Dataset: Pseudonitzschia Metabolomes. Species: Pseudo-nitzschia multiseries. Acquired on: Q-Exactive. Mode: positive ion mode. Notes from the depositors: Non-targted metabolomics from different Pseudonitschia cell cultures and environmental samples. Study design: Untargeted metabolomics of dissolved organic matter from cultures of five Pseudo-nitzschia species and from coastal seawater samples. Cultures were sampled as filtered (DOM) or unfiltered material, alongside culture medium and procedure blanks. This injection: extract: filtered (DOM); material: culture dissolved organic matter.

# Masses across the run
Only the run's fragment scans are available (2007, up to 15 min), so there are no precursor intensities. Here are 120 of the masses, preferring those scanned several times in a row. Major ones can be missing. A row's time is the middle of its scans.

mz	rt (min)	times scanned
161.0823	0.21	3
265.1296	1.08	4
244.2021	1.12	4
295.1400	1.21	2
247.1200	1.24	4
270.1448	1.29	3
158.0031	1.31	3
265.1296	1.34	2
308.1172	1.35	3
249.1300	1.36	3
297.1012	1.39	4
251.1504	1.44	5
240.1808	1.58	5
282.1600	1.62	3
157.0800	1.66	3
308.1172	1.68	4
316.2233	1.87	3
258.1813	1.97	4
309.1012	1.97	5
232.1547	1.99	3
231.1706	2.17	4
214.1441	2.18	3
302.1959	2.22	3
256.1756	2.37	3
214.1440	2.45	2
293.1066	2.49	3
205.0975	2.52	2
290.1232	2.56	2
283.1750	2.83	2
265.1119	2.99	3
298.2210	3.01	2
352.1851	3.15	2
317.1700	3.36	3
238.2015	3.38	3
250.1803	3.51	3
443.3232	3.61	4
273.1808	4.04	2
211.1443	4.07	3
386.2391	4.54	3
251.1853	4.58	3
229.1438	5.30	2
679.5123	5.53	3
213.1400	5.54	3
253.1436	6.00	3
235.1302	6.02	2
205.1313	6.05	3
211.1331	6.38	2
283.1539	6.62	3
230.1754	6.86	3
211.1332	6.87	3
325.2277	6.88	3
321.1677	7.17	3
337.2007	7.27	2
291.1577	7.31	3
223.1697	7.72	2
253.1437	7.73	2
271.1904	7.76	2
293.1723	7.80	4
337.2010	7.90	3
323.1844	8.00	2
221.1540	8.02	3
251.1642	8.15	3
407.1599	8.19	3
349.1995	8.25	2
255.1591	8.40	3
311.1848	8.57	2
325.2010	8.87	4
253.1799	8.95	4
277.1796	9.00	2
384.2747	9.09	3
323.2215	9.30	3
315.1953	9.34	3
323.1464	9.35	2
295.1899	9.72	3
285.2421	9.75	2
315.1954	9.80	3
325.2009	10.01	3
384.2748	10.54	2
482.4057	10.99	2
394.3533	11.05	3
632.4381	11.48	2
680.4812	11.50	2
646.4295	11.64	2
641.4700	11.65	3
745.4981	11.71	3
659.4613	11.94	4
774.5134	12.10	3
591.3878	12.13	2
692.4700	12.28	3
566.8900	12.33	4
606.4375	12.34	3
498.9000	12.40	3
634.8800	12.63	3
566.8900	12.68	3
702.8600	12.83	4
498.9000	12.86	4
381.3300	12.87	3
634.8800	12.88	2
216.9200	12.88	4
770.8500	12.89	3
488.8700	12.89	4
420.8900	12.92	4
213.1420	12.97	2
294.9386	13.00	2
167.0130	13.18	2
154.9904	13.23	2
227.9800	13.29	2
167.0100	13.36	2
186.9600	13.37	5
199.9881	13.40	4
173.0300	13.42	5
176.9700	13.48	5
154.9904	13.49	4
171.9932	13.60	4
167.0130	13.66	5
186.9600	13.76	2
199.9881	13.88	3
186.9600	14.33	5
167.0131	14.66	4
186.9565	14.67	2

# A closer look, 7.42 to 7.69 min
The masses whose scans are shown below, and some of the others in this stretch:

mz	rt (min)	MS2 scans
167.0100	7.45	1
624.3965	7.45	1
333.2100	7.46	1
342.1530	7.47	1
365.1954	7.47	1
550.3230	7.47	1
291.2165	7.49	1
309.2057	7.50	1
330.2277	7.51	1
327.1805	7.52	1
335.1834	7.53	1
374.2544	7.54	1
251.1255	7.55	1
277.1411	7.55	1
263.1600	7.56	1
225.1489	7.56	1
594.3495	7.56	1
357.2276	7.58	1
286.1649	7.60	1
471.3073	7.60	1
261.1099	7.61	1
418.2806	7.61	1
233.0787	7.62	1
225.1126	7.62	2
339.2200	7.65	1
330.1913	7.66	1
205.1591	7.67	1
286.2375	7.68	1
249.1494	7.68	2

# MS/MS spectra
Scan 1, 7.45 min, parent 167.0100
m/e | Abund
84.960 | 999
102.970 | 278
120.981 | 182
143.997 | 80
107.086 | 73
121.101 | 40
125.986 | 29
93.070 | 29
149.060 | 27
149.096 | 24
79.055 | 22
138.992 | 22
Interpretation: Likely calcium adduct ion: CaC3H8N2O2Na+. Estimated probability 0.86.

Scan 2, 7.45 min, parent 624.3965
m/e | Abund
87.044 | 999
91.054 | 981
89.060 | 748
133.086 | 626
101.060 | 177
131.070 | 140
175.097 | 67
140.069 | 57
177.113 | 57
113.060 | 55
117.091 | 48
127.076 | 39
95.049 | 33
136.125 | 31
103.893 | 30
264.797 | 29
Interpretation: Likely formula C30H54O12 ([M+NH4]+, ion C30H58NO12+). Estimated probability 0.89. Class: Benzene and substituted derivatives.
Annotated peaks: m/z 177.113 C8H17O4+; m/z 175.097 C8H15O4+; m/z 133.086 C6H13O3+; m/z 131.070 C6H11O3+; m/z 117.091 C6H13O2+; m/z 113.060 C6H9O2+; m/z 101.060 C5H9O2+; m/z 91.054 C7H7+; m/z 89.060 C4H9O2+; m/z 87.044 C4H7O2+

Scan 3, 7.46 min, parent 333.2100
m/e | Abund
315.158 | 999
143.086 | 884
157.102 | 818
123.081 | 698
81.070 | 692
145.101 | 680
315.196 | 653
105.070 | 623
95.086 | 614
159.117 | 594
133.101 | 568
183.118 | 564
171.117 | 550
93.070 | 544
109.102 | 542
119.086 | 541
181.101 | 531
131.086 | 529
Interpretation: By mass alone: 171.117 C13H15+, 159.117 C12H15+, 157.102 C12H13+, 145.101 C11H13+, 143.086 C11H11+, 133.101 C10H13+, 131.086 C10H11+, 123.081 C8H11O+, 119.086 C9H11+, 109.102 C8H13+, 105.070 C8H9+, 95.086 C7H11+, 93.070 C7H9+, 81.070 C6H9+.

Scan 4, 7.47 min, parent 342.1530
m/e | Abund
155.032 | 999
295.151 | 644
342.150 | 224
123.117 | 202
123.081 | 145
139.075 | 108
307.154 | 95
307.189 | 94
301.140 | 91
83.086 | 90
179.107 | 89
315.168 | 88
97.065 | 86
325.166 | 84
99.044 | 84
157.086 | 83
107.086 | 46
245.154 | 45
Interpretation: By mass alone: 157.086 C8H13O3+, 123.117 C9H15+, 123.081 C8H11O+, 99.044 C5H7O2+, 97.065 C6H9O+, 83.086 C6H11+.

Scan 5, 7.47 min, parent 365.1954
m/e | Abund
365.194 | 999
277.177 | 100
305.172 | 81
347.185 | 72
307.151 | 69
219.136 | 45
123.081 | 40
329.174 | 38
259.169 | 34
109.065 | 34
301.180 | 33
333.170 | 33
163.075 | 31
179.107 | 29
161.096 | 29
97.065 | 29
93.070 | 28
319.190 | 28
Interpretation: Ion formula probably C18H30NaO6+. This scan alone may not settle the call. Estimated probability 0.76.
Annotated peaks: m/z 365.194 C18H30NaO6+ precursor; m/z 307.151 C15H24NaO5+ (C3H6O lost); m/z 305.172 C16H26NaO4+ (C2H4O2 lost); m/z 277.177 C15H26NaO3+ (C3H4O3 lost); m/z 219.136 C12H20NaO2+ (C6H10O4 lost); m/z 179.107 C11H15O2+ (C7H15NaO4 lost); m/z 163.075 C10H11O2+; m/z 161.096 C11H13O+; m/z 123.081 C8H11O+; m/z 109.065 C7H9O+; m/z 97.065 C6H9O+; m/z 93.070 C7H9+

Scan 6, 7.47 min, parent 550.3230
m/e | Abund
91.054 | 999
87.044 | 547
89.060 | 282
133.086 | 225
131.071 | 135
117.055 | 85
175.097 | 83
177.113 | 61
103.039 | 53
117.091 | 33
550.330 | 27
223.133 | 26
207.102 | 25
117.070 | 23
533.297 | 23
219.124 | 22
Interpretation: [M+NH4]+ of C26H44O11; a weak lead is COC(=O)COCCOCCOCCOCCOCCOCCOCCOCCOCc1ccccc1 or something close to it. Estimated probability 0.51.
Chance of each structure for C26H44O11 [M+NH4]+: COC(=O)COCCOCCOCCOCCOCCOCCOCCOCCOCc1ccccc1, p=0.12; O=C(O)CCOCCOCCOCCOCCOCCOCCOCCOCCOCc1ccccc1, p=0.12; O=C(CCOCCOCCOCCOCCOCCOCCOCCOCCO)OCc1ccccc1, p=0.06; COC(=O)CCOCCOCCOCCOCCOCCOCCOCCOCOCc1ccccc1 (in silico), p=0.03; not listed, p=0.67
Annotated peaks: m/z 177.113 C8H17O4+; m/z 175.097 C8H15O4+; m/z 133.086 C6H13O3+; m/z 131.071 C6H11O3+; m/z 117.055 C5H9O3+; m/z 103.039 C4H7O3+; m/z 91.054 C7H7+; m/z 89.060 C4H9O2+; m/z 87.044 C4H7O2+

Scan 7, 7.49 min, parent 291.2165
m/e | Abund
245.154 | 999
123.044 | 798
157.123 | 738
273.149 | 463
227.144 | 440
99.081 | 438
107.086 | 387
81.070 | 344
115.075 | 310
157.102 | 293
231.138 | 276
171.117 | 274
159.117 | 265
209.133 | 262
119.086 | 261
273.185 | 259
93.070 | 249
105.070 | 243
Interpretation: Likely formula C15H30O5 ([M+H]+, ion C15H31O5+). This scan alone may not settle the call. Estimated probability 0.80.
Chance of each structure for C15H30O5 [M+H]+: C=CCOCC(C)OCC(C)OCC(C)OCC(C)O, p=0.26; C=CCOCC(CC)(CO)COCC(CC)(CO)CO, p=0.19; not listed, p=0.55
Annotated peaks: m/z 159.117 C12H15+; m/z 157.123 C9H17O2+ (C6H14O3 lost); m/z 157.102 C12H13+; m/z 123.044 C7H7O2+; m/z 119.086 C9H11+; m/z 115.075 C6H11O2+ (C9H20O3 lost); m/z 107.086 C8H11+; m/z 105.070 C8H9+; m/z 99.081 C6H11O+ (C9H20O4 lost); m/z 93.070 C7H9+; m/z 81.070 C6H9+

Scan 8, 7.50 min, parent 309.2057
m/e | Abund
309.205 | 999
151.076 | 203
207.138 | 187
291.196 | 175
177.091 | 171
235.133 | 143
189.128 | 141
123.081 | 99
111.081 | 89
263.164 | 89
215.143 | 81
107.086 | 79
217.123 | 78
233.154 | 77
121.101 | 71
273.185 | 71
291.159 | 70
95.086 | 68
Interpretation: The ion is C18H29O4+. This scan alone may not settle the call. Estimated probability 0.92.
Annotated peaks: m/z 309.205 C18H29O4+ precursor; m/z 291.196 C18H27O3+ (H2O lost); m/z 273.185 C18H25O2+ (2 H2O lost); m/z 263.164 C16H23O3+ (C2H6O lost); m/z 235.133 C14H19O3+ (C4H10O lost); m/z 233.154 C15H21O2+ (C3H8O2 lost); m/z 215.143 C15H19O+; m/z 207.138 C13H19O2+ (C5H10O2 lost); m/z 189.128 C13H17O+ (C5H12O3 lost); m/z 177.091 C11H13O2+ (C7H16O2 lost); m/z 151.076 C9H11O2+ (C9H18O2 lost); m/z 123.081 C8H11O+ (C10H18O3 lost); m/z 121.101 C9H13+ (C9H16O4 lost); m/z 111.081 C7H11O+ (C11H18O3 lost); m/z 107.086 C8H11+; m/z 95.086 C7H11+

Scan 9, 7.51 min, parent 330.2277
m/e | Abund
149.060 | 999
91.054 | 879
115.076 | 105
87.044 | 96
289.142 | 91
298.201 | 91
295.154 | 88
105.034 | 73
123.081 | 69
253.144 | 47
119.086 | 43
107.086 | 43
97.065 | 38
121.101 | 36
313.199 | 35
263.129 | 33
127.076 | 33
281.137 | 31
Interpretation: The ion is C17H32NO5+. Estimated probability 1.00.
Annotated peaks: m/z 298.201 C16H28NO4+ (CH4O lost); m/z 253.144 C14H21O4+; m/z 149.060 C9H9O2+; m/z 123.081 C8H11O+; m/z 119.086 C9H11+; m/z 115.076 C6H11O2+; m/z 107.086 C8H11+; m/z 105.034 C7H5O+; m/z 91.054 C7H7+; m/z 87.044 C4H7O2+

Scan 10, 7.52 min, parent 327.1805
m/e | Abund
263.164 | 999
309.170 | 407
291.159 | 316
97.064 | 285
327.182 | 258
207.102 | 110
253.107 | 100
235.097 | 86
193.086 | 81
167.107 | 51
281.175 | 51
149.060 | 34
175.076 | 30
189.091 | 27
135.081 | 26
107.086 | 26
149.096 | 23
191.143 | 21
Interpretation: The ion is C17H27O6+. Estimated probability 0.99.
Annotated peaks: m/z 327.182 C17H27O6+ precursor; m/z 309.170 C17H25O5+ (H2O lost); m/z 291.159 C17H23O4+ (2 H2O lost); m/z 281.175 C16H25O4+ (CH2O2 lost); m/z 263.164 C16H23O3+ (CH2O2 + H2O lost); m/z 253.107 C13H17O5+ (C4H10O lost); m/z 207.102 C12H15O3+ (C5H12O3 lost); m/z 193.086 C11H13O3+ (C6H14O3 lost); m/z 167.107 C10H15O2+ (C7H12O4 lost)

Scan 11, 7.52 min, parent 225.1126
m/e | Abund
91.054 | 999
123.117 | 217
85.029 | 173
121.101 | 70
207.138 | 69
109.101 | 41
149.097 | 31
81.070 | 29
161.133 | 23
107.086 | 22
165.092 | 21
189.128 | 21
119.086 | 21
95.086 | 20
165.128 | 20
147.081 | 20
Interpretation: The ion is C12H17O4+. Estimated probability 1.00.
Annotated peaks: m/z 123.117 C9H15+ (C3H2O4 lost); m/z 121.101 C9H13+ (C3H4O4 lost); m/z 109.101 C8H13+ (C4H4O4 lost); m/z 91.054 C7H7+ (C5H10O4 lost); m/z 85.029 C4H5O2+ (C8H12O2 lost)

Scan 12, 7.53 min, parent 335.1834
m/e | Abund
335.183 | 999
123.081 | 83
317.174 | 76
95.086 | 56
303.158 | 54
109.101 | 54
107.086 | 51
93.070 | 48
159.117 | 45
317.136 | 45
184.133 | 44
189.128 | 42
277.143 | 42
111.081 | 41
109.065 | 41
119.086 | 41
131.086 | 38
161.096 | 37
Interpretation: Ion formula probably C17H28NaO5+. Estimated probability 0.73.
Chance of each structure for C17H28O5 [M+Na]+: Arteether, CCOC1OC2OC3(C)CCC4C(C)CCC(C1C)C24OO3, p=0.25; not listed, p=0.75
Annotated peaks: m/z 335.183 C17H28NaO5+ precursor; m/z 303.158 C16H24NaO4+ (CH4O lost); m/z 189.128 C13H17O+; m/z 161.096 C11H13O+; m/z 159.117 C12H15+; m/z 131.086 C10H11+; m/z 123.081 C8H11O+; m/z 119.086 C9H11+; m/z 111.081 C7H11O+; m/z 109.101 C8H13+; m/z 109.065 C7H9O+; m/z 107.086 C8H11+; m/z 95.086 C7H11+; m/z 93.070 C7H9+

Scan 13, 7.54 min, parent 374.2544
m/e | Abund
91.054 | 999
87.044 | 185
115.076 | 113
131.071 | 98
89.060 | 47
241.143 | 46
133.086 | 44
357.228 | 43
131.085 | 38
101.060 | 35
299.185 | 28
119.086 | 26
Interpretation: The ion is C19H36NO6+. Estimated probability 0.97. Class: Benzene and substituted derivatives.
Annotated peaks: m/z 357.228 C19H33O6+ (NH3 lost); m/z 241.143 C13H21O4+ (C6H15NO2 lost); m/z 133.086 C6H13O3+; m/z 131.071 C6H11O3+; m/z 115.076 C6H11O2+; m/z 91.054 C7H7+; m/z 89.060 C4H9O2+; m/z 87.044 C4H7O2+

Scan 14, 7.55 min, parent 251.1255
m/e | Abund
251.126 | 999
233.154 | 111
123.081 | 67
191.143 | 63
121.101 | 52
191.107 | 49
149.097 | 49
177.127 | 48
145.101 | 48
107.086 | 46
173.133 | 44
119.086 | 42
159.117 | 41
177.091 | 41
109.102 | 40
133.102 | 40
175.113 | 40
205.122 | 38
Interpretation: Likely formula C12H20O4 ([M+Na]+, ion C12H20NaO4+). Estimated probability 0.85.
Annotated peaks: m/z 251.126 C12H20NaO4+ precursor; m/z 191.107 C12H15O2+; m/z 177.127 C12H17O+; m/z 177.091 C11H13O2+; m/z 175.113 C12H15O+; m/z 159.117 C12H15+; m/z 149.097 C10H13O+; m/z 145.101 C11H13+; m/z 133.102 C10H13+; m/z 123.081 C8H11O+ (C4H9NaO3 lost); m/z 121.101 C9H13+ (C3H7NaO4 lost); m/z 119.086 C9H11+; m/z 109.102 C8H13+ (C4H7NaO4 lost); m/z 107.086 C8H11+ (C4H9NaO4 lost)

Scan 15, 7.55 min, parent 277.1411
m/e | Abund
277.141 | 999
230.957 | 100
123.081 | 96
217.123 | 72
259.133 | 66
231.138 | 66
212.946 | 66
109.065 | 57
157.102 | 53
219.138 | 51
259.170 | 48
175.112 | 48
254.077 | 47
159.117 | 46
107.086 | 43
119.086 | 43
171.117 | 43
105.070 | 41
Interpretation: The ion is C14H22NaO4+. This ion alone may not settle the call. Estimated probability 0.95.
Annotated peaks: m/z 277.141 C14H22NaO4+ precursor; m/z 219.138 C14H19O2+; m/z 217.123 C14H17O2+; m/z 175.112 C12H15O+; m/z 171.117 C13H15+; m/z 159.117 C12H15+; m/z 157.102 C12H13+; m/z 123.081 C8H11O+ (C6H11NaO3 lost); m/z 119.086 C9H11+ (C5H11NaO4 lost); m/z 109.065 C7H9O+ (C7H13NaO3 lost); m/z 107.086 C8H11+ (C6H11NaO4 lost); m/z 105.070 C8H9+ (C6H13NaO4 lost)

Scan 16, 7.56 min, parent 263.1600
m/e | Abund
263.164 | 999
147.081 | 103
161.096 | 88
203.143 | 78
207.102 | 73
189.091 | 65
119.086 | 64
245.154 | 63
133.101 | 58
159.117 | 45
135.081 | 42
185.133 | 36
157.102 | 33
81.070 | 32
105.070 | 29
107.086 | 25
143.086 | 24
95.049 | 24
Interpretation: By mass alone: 159.117 C12H15+, 157.102 C12H13+, 107.086 C8H11+, 95.049 C6H7O+, 81.070 C6H9+.

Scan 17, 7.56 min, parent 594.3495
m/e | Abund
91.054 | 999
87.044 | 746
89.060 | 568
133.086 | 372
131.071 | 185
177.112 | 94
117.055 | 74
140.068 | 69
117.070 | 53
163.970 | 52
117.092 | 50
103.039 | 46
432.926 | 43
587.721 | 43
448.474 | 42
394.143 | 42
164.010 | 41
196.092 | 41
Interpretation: Likely formula C28H48O12 ([M+NH4]+, ion C28H52NO12+). Estimated probability 0.82.
Chance of each structure for C28H48O12 [M+NH4]+: O=C(O)CCOCCOCCOCCOCCOCCOCCOCCOCCOCCOCc1ccccc1, p=0.19; O=C(CCOCCOCCOCCOCCOCCOCCOCCOCCOCCO)OCc1ccccc1, p=0.15; COC(=O)COCCOCCOCCOCCOCCOCCOCCOCCOCCOCc1ccccc1, p=0.04; COC(=O)CCOCCOCCOCCOCCOCCOCCOCCOCC(O)COCc1ccccc1 (in silico), p=0.03; not listed, p=0.59
Annotated peaks: m/z 177.112 C8H17O4+; m/z 133.086 C6H13O3+; m/z 131.071 C6H11O3+; m/z 117.092 C6H13O2+; m/z 117.070 C9H9+; m/z 117.055 C5H9O3+; m/z 103.039 C4H7O3+; m/z 91.054 C7H7+; m/z 89.060 C4H9O2+; m/z 87.044 C4H7O2+

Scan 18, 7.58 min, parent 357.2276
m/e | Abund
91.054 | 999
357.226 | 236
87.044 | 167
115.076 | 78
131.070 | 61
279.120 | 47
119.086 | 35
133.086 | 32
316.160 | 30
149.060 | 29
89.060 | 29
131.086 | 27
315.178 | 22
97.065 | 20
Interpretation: The ion is C19H33O6+. This ion alone may not settle the call. Estimated probability 0.93.
Annotated peaks: m/z 357.226 C19H33O6+ precursor; m/z 131.070 C6H11O3+; m/z 115.076 C6H11O2+; m/z 91.054 C7H7+; m/z 87.044 C4H7O2+

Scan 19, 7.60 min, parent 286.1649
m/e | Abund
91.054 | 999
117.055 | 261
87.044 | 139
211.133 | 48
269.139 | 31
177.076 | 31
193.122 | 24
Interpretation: The ion is C14H24NO5+. Estimated probability 1.00.
Annotated peaks: m/z 211.133 C12H19O3+ (C2H5NO2 lost); m/z 117.055 C5H9O3+ (C9H15NO2 lost); m/z 91.054 C7H7+ (C7H17NO5 lost); m/z 87.044 C4H7O2+ (C10H17NO3 lost)

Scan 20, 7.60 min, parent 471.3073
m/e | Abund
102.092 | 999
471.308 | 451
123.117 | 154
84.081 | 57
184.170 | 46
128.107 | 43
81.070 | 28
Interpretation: Ion formula probably C24H43N2O7+. Estimated probability 0.80.
Annotated peaks: m/z 471.308 C24H43N2O7+ precursor; m/z 184.170 C11H22NO+; m/z 128.107 C7H14NO+; m/z 123.117 C9H15+; m/z 102.092 C5H12NO+; m/z 84.081 C5H10N+

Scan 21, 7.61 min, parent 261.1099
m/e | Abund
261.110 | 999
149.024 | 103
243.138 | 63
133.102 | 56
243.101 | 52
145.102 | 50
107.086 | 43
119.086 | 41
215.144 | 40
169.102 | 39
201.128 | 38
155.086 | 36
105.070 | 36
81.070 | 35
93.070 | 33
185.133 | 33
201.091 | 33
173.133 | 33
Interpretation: Likely formula C13H18O4 ([M+Na]+, ion C13H18NaO4+). This scan alone may not settle the call. Estimated probability 0.83.
Annotated peaks: m/z 261.110 C13H18NaO4+ precursor; m/z 201.091 C13H13O2+; m/z 169.102 C13H13+; m/z 155.086 C12H11+; m/z 149.024 C8H5O3+; m/z 145.102 C11H13+ (C2H5NaO4 lost); m/z 133.102 C10H13+ (C3H5NaO4 lost); m/z 119.086 C9H11+ (C4H7NaO4 lost); m/z 107.086 C8H11+ (C5H7NaO4 lost); m/z 105.070 C8H9+ (C5H9NaO4 lost); m/z 93.070 C7H9+ (C6H9NaO4 lost); m/z 81.070 C6H9+ (C7H9NaO4 lost)

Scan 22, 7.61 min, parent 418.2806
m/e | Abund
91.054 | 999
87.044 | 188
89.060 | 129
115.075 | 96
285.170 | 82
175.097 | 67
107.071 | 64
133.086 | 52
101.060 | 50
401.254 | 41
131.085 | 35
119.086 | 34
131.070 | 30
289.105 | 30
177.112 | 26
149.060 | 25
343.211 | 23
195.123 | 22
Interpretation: Likely formula C21H36O7 ([M+NH4]+, ion C21H40NO7+). Estimated probability 0.92. Class: Benzene and substituted derivatives.
Annotated peaks: m/z 401.254 C21H37O7+ (NH3 lost); m/z 285.170 C15H25O5+ (C6H15NO2 lost); m/z 175.097 C8H15O4+; m/z 133.086 C6H13O3+; m/z 115.075 C6H11O2+; m/z 107.071 C4H11O3+; m/z 101.060 C5H9O2+; m/z 91.054 C7H7+; m/z 89.060 C4H9O2+; m/z 87.044 C4H7O2+

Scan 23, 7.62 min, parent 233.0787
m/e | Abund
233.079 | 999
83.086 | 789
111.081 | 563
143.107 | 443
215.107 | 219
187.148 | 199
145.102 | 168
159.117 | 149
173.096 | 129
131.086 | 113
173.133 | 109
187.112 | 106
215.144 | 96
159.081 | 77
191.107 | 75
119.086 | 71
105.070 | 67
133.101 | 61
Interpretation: Likely formula C11H14O4 ([M+Na]+, ion C11H14NaO4+). This scan alone may not settle the call. Estimated probability 0.70.
Annotated peaks: m/z 233.079 C11H14NaO4+ precursor; m/z 159.081 C11H11O+; m/z 131.086 C10H11+ (CH3NaO4 lost); m/z 119.086 C9H11+ (C2H3NaO4 lost); m/z 111.081 C7H11O+ (C4H3NaO3 lost); m/z 105.070 C8H9+ (C3H5NaO4 lost); m/z 83.086 C6H11+ (C5H3NaO4 lost)

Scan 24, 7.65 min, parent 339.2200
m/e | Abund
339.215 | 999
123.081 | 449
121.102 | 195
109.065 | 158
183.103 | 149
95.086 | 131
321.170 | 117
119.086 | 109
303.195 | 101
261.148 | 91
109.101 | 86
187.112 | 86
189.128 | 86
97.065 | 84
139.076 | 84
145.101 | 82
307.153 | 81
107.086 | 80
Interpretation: By mass alone: 145.101 C11H13+, 139.076 C8H11O2+, 123.081 C8H11O+, 121.102 C9H13+, 119.086 C9H11+, 109.101 C8H13+, 109.065 C7H9O+, 107.086 C8H11+, 97.065 C6H9O+, 95.086 C7H11+.

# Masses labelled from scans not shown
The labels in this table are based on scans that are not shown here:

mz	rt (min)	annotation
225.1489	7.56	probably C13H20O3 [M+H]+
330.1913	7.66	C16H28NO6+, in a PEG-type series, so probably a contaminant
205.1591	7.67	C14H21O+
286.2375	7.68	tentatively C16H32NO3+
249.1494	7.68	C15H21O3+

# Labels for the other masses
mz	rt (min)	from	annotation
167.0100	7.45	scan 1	probably a calcium adduct ion
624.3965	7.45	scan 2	probably C30H54O12 [M+NH4]+, in a PEG-type series, so probably a contaminant
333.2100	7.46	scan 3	unlabelled
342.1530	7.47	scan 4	unlabelled
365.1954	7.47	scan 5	tentatively C18H30NaO6+
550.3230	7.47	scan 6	tentatively COC(=O)COCCOCCOCCOCCOCCOCCOCCOCCOCc1ccccc1 or an isomer, C26H44O11 [M+NH4]+, usually a lab contaminant
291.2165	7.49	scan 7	probably C15H30O5 [M+H]+
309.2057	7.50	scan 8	probably C18H29O4+
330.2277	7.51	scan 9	C17H32NO5+
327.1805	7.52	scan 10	C17H27O6+
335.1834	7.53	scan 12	tentatively C17H28NaO5+
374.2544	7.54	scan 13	C19H36NO6+
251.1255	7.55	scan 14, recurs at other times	probably C12H20O4 [M+Na]+ (perhaps background, or a peak's tail)
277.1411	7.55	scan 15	probably C14H22NaO4+
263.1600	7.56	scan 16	unlabelled
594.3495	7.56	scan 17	probably C28H48O12 [M+NH4]+, in a PEG-type series, so probably a contaminant
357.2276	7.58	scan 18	probably C19H33O6+
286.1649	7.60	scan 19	C14H24NO5+, in a PEG-type series, so probably a contaminant
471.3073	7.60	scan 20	tentatively C24H43N2O7+
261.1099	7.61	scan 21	probably C13H18O4 [M+Na]+
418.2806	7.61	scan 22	probably C21H36O7 [M+NH4]+
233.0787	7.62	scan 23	probably C11H14O4 [M+Na]+
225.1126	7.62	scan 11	C12H17O4+
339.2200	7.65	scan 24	unlabelled